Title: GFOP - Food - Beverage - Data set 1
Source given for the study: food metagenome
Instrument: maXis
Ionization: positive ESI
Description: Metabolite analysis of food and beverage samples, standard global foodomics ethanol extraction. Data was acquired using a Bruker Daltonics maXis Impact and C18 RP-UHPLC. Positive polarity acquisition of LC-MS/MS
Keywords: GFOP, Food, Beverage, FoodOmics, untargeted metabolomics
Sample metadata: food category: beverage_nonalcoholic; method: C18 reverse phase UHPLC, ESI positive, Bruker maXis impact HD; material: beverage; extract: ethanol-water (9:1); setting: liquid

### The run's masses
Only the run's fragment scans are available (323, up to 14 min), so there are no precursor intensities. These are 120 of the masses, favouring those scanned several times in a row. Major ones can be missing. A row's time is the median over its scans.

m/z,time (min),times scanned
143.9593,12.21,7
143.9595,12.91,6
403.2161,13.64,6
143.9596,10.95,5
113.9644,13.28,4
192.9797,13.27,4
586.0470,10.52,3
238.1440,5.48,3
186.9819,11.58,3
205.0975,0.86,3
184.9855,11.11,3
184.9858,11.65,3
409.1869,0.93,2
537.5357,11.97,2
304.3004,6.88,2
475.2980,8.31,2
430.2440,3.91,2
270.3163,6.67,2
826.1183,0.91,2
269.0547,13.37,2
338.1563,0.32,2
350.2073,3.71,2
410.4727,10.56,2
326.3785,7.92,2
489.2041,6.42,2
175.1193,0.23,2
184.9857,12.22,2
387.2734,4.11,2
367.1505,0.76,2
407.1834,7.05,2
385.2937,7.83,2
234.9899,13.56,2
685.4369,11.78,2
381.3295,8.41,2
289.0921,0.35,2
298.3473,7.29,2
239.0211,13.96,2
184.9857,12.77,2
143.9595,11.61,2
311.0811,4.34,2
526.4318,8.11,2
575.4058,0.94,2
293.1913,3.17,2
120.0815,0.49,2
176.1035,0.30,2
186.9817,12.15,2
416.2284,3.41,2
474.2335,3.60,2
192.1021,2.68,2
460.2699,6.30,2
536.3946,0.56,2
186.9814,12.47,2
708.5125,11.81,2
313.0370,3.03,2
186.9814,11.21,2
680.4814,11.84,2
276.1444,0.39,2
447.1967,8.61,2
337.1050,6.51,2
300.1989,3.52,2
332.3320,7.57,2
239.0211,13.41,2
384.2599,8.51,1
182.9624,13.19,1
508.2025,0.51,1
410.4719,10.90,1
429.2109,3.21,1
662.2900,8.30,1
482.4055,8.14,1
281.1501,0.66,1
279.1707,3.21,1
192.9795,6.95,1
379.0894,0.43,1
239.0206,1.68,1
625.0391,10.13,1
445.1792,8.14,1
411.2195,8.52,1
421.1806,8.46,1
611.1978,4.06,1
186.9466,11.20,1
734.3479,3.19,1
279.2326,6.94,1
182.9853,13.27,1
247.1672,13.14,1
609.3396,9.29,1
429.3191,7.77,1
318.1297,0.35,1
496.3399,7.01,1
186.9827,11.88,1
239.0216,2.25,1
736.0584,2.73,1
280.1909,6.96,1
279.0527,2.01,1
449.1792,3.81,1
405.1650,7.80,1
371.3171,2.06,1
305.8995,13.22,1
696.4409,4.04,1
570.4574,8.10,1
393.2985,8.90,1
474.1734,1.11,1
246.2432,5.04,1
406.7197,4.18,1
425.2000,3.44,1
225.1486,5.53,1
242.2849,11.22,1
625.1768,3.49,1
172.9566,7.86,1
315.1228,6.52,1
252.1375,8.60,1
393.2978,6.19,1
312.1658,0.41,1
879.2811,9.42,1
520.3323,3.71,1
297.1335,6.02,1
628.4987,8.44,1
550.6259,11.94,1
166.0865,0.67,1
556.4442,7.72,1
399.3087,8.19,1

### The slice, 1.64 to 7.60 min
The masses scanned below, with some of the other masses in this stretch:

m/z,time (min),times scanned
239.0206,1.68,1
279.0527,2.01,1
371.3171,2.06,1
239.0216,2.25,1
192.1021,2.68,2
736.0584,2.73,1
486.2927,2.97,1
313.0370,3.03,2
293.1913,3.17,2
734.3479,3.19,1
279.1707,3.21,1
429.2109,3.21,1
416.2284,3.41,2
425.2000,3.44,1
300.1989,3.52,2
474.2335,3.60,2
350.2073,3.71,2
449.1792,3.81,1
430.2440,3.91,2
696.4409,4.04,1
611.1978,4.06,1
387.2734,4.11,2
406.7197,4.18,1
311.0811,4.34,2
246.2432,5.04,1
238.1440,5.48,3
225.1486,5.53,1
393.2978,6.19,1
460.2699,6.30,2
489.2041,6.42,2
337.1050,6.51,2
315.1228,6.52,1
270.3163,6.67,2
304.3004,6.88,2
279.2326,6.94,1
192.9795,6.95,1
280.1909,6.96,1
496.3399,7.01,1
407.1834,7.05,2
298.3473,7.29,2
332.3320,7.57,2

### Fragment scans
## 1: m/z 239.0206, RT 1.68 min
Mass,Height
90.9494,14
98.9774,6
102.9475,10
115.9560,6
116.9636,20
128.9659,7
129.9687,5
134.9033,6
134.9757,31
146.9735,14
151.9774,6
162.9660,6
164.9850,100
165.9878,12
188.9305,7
Reads as inorganic or metal-containing ion.

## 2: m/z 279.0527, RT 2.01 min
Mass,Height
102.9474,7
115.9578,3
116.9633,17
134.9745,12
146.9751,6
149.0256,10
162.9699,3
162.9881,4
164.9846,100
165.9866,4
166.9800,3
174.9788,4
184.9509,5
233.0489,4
Reads as inorganic or metal-containing ion.

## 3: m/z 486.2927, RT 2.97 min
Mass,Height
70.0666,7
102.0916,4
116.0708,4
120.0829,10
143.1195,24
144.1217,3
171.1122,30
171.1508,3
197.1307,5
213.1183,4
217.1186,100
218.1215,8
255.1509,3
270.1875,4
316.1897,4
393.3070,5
Best ion formula, uncertain: C22H40N5O7+.
Peaks:
- m/z 102.0916 C5H12NO+
- m/z 116.0708 C5H10NO2+
- m/z 217.1186 C9H17N2O4+

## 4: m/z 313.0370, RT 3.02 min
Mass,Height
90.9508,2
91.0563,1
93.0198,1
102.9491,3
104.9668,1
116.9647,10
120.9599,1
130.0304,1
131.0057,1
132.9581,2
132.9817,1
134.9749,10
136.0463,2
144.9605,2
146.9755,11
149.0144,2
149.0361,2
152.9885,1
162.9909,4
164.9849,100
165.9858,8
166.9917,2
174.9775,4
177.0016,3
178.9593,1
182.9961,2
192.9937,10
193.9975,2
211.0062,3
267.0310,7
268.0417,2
Reads as inorganic or metal-containing ion.

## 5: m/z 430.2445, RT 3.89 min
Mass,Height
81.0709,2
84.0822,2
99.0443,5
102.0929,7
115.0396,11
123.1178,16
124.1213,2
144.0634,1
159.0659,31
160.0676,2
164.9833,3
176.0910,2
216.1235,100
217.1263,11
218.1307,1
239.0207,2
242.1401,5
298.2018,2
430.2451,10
[M+H]+ of C21H35NO8, probably COC(=O)CCC(=O)OCCN1C(C)(C)CC(OC(=O)CCC(=O)OC)CC1(C)C. Class: Carboxylic acids and derivatives.
Chance of each structure for C21H35NO8 [M+H]+:
- COC(=O)CCC(=O)OCCN1C(C)(C)CC(OC(=O)CCC(=O)OC)CC1(C)C (78%)
- other (22%)
Peaks:
- m/z 99.0443 C5H7O2+
- m/z 115.0396 C5H7O3+ from *C(=O)CCC(=O)OC
- m/z 123.1178 C9H15+
- m/z 159.0659 C7H11O4+ from *CCOC(=O)CCC(=O)OC
- m/z 216.1235 C10H18NO4+
- m/z 242.1401 C12H20NO4+
- m/z 430.2451 C21H36NO8+ precursor

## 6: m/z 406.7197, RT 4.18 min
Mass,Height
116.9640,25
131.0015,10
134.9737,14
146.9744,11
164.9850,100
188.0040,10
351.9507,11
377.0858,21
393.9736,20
Reads as inorganic or metal-containing ion.

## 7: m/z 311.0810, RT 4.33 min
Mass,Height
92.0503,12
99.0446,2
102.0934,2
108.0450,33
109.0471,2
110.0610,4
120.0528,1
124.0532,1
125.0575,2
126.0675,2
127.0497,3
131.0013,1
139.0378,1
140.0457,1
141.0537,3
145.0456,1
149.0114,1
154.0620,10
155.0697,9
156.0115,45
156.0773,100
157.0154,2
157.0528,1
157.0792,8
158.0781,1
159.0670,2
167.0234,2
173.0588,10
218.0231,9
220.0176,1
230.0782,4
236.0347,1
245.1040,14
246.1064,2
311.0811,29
[M+H]+ of C12H14N4O4S, probably Sulfadimethoxine, COc1cc(NS(=O)(=O)c2ccc(N)cc2)nc(OC)n1. Class: Benzene and substituted derivatives.
Chance of each structure for C12H14N4O4S [M+H]+:
- Sulfadimethoxine, COc1cc(NS(=O)(=O)c2ccc(N)cc2)nc(OC)n1 (78%)
- sulphamoprine, COc1cc(OC)nc(NS(=O)(=O)c2ccc(N)cc2)n1 (9%)
- Sulfadoxine, COc1ncnc(NS(=O)(=O)c2ccc(N)cc2)c1OC (5%)
- other (8%)
Peaks:
- m/z 92.0503 C6H6N+ from *c1ccc(N)cc1
- m/z 108.0450 C6H6NO+
- m/z 110.0610 C6H8NO+
- m/z 154.0620 C6H8N3O2+ from *Nc1cc(OC)nc(OC)n1
- m/z 156.0115 C6H6NO2S+ from *S(=O)(=O)c1ccc(N)cc1
- m/z 156.0773 C6H10N3O2+ from *Nc1cc(OC)nc(OC)n1
- m/z 173.0588 C9H7N3O+•
- m/z 218.0231 C6H8N3O4S+ from *S(=O)(=O)Nc1cc(OC)nc(OC)n1
- m/z 245.1040 C12H13N4O2+ loss of H2O2S
- m/z 311.0811 C12H15N4O4S+ precursor

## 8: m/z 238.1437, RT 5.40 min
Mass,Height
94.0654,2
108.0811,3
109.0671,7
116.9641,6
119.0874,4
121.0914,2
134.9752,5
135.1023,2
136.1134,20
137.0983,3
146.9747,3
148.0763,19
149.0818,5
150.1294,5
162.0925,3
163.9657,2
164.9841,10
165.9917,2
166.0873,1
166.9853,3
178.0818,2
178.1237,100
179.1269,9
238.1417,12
Ion C13H20NO3+, likely [M+H]+ of C13H19NO3; structure open. This scan alone may not settle the call.
Peaks:
- m/z 136.1134 C9H14N+
- m/z 148.0763 C9H10NO+ loss of C4H10O2
- m/z 178.1237 C11H16NO+ loss of C2H4O2

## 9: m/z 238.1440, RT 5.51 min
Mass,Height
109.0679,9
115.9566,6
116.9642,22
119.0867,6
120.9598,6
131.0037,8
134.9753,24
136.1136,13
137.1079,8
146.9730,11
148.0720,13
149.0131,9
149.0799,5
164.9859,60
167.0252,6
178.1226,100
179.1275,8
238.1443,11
Ion formula C13H20NO3+; adduct and structure open. This scan alone may not settle the call. Some main peaks are unassigned, so the spectrum may be mixed.

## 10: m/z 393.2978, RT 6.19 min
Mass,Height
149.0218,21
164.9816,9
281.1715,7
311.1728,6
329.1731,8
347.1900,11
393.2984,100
[M+Na]+ of C22H42O4; best candidate, uncertain: Di(2-ethylhexyl) adipate, CCCCC(CC)COC(=O)CCCCC(=O)OCC(CC)CCCC.

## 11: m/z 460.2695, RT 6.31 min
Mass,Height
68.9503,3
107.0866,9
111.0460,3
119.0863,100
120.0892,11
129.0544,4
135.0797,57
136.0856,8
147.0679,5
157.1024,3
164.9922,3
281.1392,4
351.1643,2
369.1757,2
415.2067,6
Ion C26H38NO6+, likely [M+NH4]+ of C26H34O6; structure open. This scan alone may not settle the call.
Peaks:
- m/z 107.0866 C8H11+
- m/z 119.0863 C9H11+
- m/z 129.0544 C6H9O3+

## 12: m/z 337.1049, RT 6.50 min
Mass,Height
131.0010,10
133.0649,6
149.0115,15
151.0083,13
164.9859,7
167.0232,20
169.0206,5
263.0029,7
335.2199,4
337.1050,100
Ion formula C18H18NaO5+; adduct and structure open. Another ion of the same compound would help confirm this.

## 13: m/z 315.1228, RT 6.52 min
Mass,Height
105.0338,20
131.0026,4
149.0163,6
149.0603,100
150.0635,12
[M+H]+ of C18H18O5; probably Diethylene glycol dibenzoate, O=C(OCCOCCOC(=O)c1ccccc1)c1ccccc1 or a near isomer.
Chance of each structure for C18H18O5 [M+H]+:
- Diethylene glycol dibenzoate, O=C(OCCOCCOC(=O)c1ccccc1)c1ccccc1 (42%)
- other (58%)
Peaks:
- m/z 105.0338 C7H5O+
- m/z 149.0603 C9H9O2+

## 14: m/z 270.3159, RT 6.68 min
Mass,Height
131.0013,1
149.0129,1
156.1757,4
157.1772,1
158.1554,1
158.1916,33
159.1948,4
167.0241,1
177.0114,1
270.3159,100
[M]+ of C18H40N, probably Dimethyldioctylammonium, CCCCCCCC[N+](C)(C)CCCCCCCC. Class: Organonitrogen compounds.
Chance of each structure for C18H40N [M]+:
- Dimethyldioctylammonium, CCCCCCCC[N+](C)(C)CCCCCCCC (83%)
- other (17%)
Peaks:
- m/z 156.1757 C10H22N+
- m/z 158.1916 C10H24N+
- m/z 270.3159 C18H40N+ precursor

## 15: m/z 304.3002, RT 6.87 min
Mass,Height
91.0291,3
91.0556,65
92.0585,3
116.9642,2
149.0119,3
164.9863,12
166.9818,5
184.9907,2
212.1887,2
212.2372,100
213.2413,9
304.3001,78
[M]+ of C21H38N; probably Benzododecinium, CCCCCCCCCCCC[N+](C)(C)Cc1ccccc1 or a near isomer. Class: Benzene and substituted derivatives. This scan alone may not settle the call.
Peaks:
- m/z 212.2372 C14H30N+ loss of C7H8
- m/z 304.3001 C21H38N+ precursor

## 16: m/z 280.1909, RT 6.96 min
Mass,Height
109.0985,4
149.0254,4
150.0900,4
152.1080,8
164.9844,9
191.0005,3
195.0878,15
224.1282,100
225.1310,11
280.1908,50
Best ion formula, uncertain: C16H26NO3+. This spectrum alone may not be enough to confirm it.
Chance of each structure for C16H25NO3 [M+H]+:
- Tramadol N-Oxide, COc1cccc(C2(O)CCCCC2C[N+](C)(C)[O-])c1 (10%)
- other (90%)
Peaks:
- m/z 152.1080 C9H14NO+
- m/z 224.1282 C12H18NO3+ loss of C4H8
- m/z 280.1908 C16H26NO3+ precursor

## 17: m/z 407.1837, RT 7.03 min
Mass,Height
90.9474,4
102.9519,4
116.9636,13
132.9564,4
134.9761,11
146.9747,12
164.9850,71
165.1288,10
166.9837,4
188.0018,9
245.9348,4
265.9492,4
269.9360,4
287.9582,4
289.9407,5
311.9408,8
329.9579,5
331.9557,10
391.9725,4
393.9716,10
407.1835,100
Best ion formula, uncertain: C23H28NaO5+. Another ion of the same compound would help confirm this. Some main peaks are unassigned, so the spectrum may be mixed.

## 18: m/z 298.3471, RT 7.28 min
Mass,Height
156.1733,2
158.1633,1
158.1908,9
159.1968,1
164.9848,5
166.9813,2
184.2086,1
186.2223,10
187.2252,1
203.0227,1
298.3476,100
Ion formula C20H44N+; adduct and structure open. Class: Organonitrogen compounds. This scan alone may not settle the call.
Peaks:
- m/z 158.1908 C10H24N+
- m/z 186.2223 C12H28N+
- m/z 298.3476 C20H44N+ precursor

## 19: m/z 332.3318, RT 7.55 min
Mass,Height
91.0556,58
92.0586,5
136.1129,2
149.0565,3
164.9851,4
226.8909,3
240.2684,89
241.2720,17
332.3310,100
Tentatively dodecyl-[(4-ethylphenyl)methyl]-dimethylazanium, CCCCCCCCCCCC[N+](C)(C)Cc1ccc(CC)cc1 or a related isomer (C23H42N, [M]+). Class: Benzene and substituted derivatives. This scan alone may not settle the call.
Peaks:
- m/z 240.2684 C16H34N+ loss of C7H8
- m/z 332.3310 C23H42N+ precursor

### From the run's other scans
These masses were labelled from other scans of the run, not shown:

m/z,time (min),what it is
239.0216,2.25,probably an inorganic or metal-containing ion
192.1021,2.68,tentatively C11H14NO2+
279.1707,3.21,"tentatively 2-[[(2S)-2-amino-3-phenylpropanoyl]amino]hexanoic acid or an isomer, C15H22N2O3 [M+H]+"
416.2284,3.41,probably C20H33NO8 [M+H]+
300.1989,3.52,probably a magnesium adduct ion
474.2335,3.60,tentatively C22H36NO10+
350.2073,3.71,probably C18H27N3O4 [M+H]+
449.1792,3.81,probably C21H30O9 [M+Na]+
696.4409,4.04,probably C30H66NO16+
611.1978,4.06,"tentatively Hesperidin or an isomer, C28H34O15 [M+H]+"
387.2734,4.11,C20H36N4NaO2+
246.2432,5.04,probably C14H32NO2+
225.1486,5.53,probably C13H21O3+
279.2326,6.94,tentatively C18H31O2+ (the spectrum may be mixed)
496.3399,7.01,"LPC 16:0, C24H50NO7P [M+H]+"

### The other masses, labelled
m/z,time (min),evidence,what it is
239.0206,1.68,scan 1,probably an inorganic or metal-containing ion
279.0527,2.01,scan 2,probably an inorganic or metal-containing ion
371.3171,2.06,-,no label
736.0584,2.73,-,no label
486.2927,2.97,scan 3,tentatively C22H40N5O7+
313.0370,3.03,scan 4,probably an inorganic or metal-containing ion
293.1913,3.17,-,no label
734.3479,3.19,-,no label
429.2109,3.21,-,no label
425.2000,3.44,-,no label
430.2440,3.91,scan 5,"likely COC(=O)CCC(=O)OCCN1C(C)(C)CC(OC(=O)CCC(=O)OC)CC1(C)C, C21H35NO8 [M+H]+, usually a lab contaminant"
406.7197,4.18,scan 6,probably an inorganic or metal-containing ion
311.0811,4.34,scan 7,"likely Sulfadimethoxine, C12H14N4O4S [M+H]+, often an added standard"
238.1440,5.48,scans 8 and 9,probably C13H19NO3 [M+H]+
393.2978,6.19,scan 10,"tentatively Di(2-ethylhexyl) adipate, C22H42O4 [M+Na]+, usually a lab contaminant"
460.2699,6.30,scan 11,probably C26H34O6 [M+NH4]+
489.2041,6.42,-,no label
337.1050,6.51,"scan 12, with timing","probably [M+Na]+ of the molecule that gives 315.1228 (likely Diethylene glycol dibenzoate or an isomer), usually a lab contaminant"
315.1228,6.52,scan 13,"likely Diethylene glycol dibenzoate or an isomer, C18H18O5 [M+H]+, usually a lab contaminant"
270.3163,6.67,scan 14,"likely Dimethyldioctylammonium, C18H40N [M]+, usually a lab contaminant"
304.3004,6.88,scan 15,"likely Benzododecinium or an isomer, C21H38N [M]+, usually a lab contaminant"
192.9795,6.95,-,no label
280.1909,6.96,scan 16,tentatively C16H26NO3+
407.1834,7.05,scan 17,tentatively C23H28NaO5+ (the spectrum may be mixed)
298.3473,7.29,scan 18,probably C20H44N+
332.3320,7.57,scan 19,"tentatively dodecyl-[(4-ethylphenyl)methyl]-dimethylazanium or an isomer, C23H42N [M]+, usually a lab contaminant"

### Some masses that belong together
- At 6.52 min, 2 masses probably come from one molecule, likely Diethylene glycol dibenzoate or an isomer (C18H18O5), usually a lab contaminant: 315.1228 [M+H]+ and 337.1050 [M+Na]+.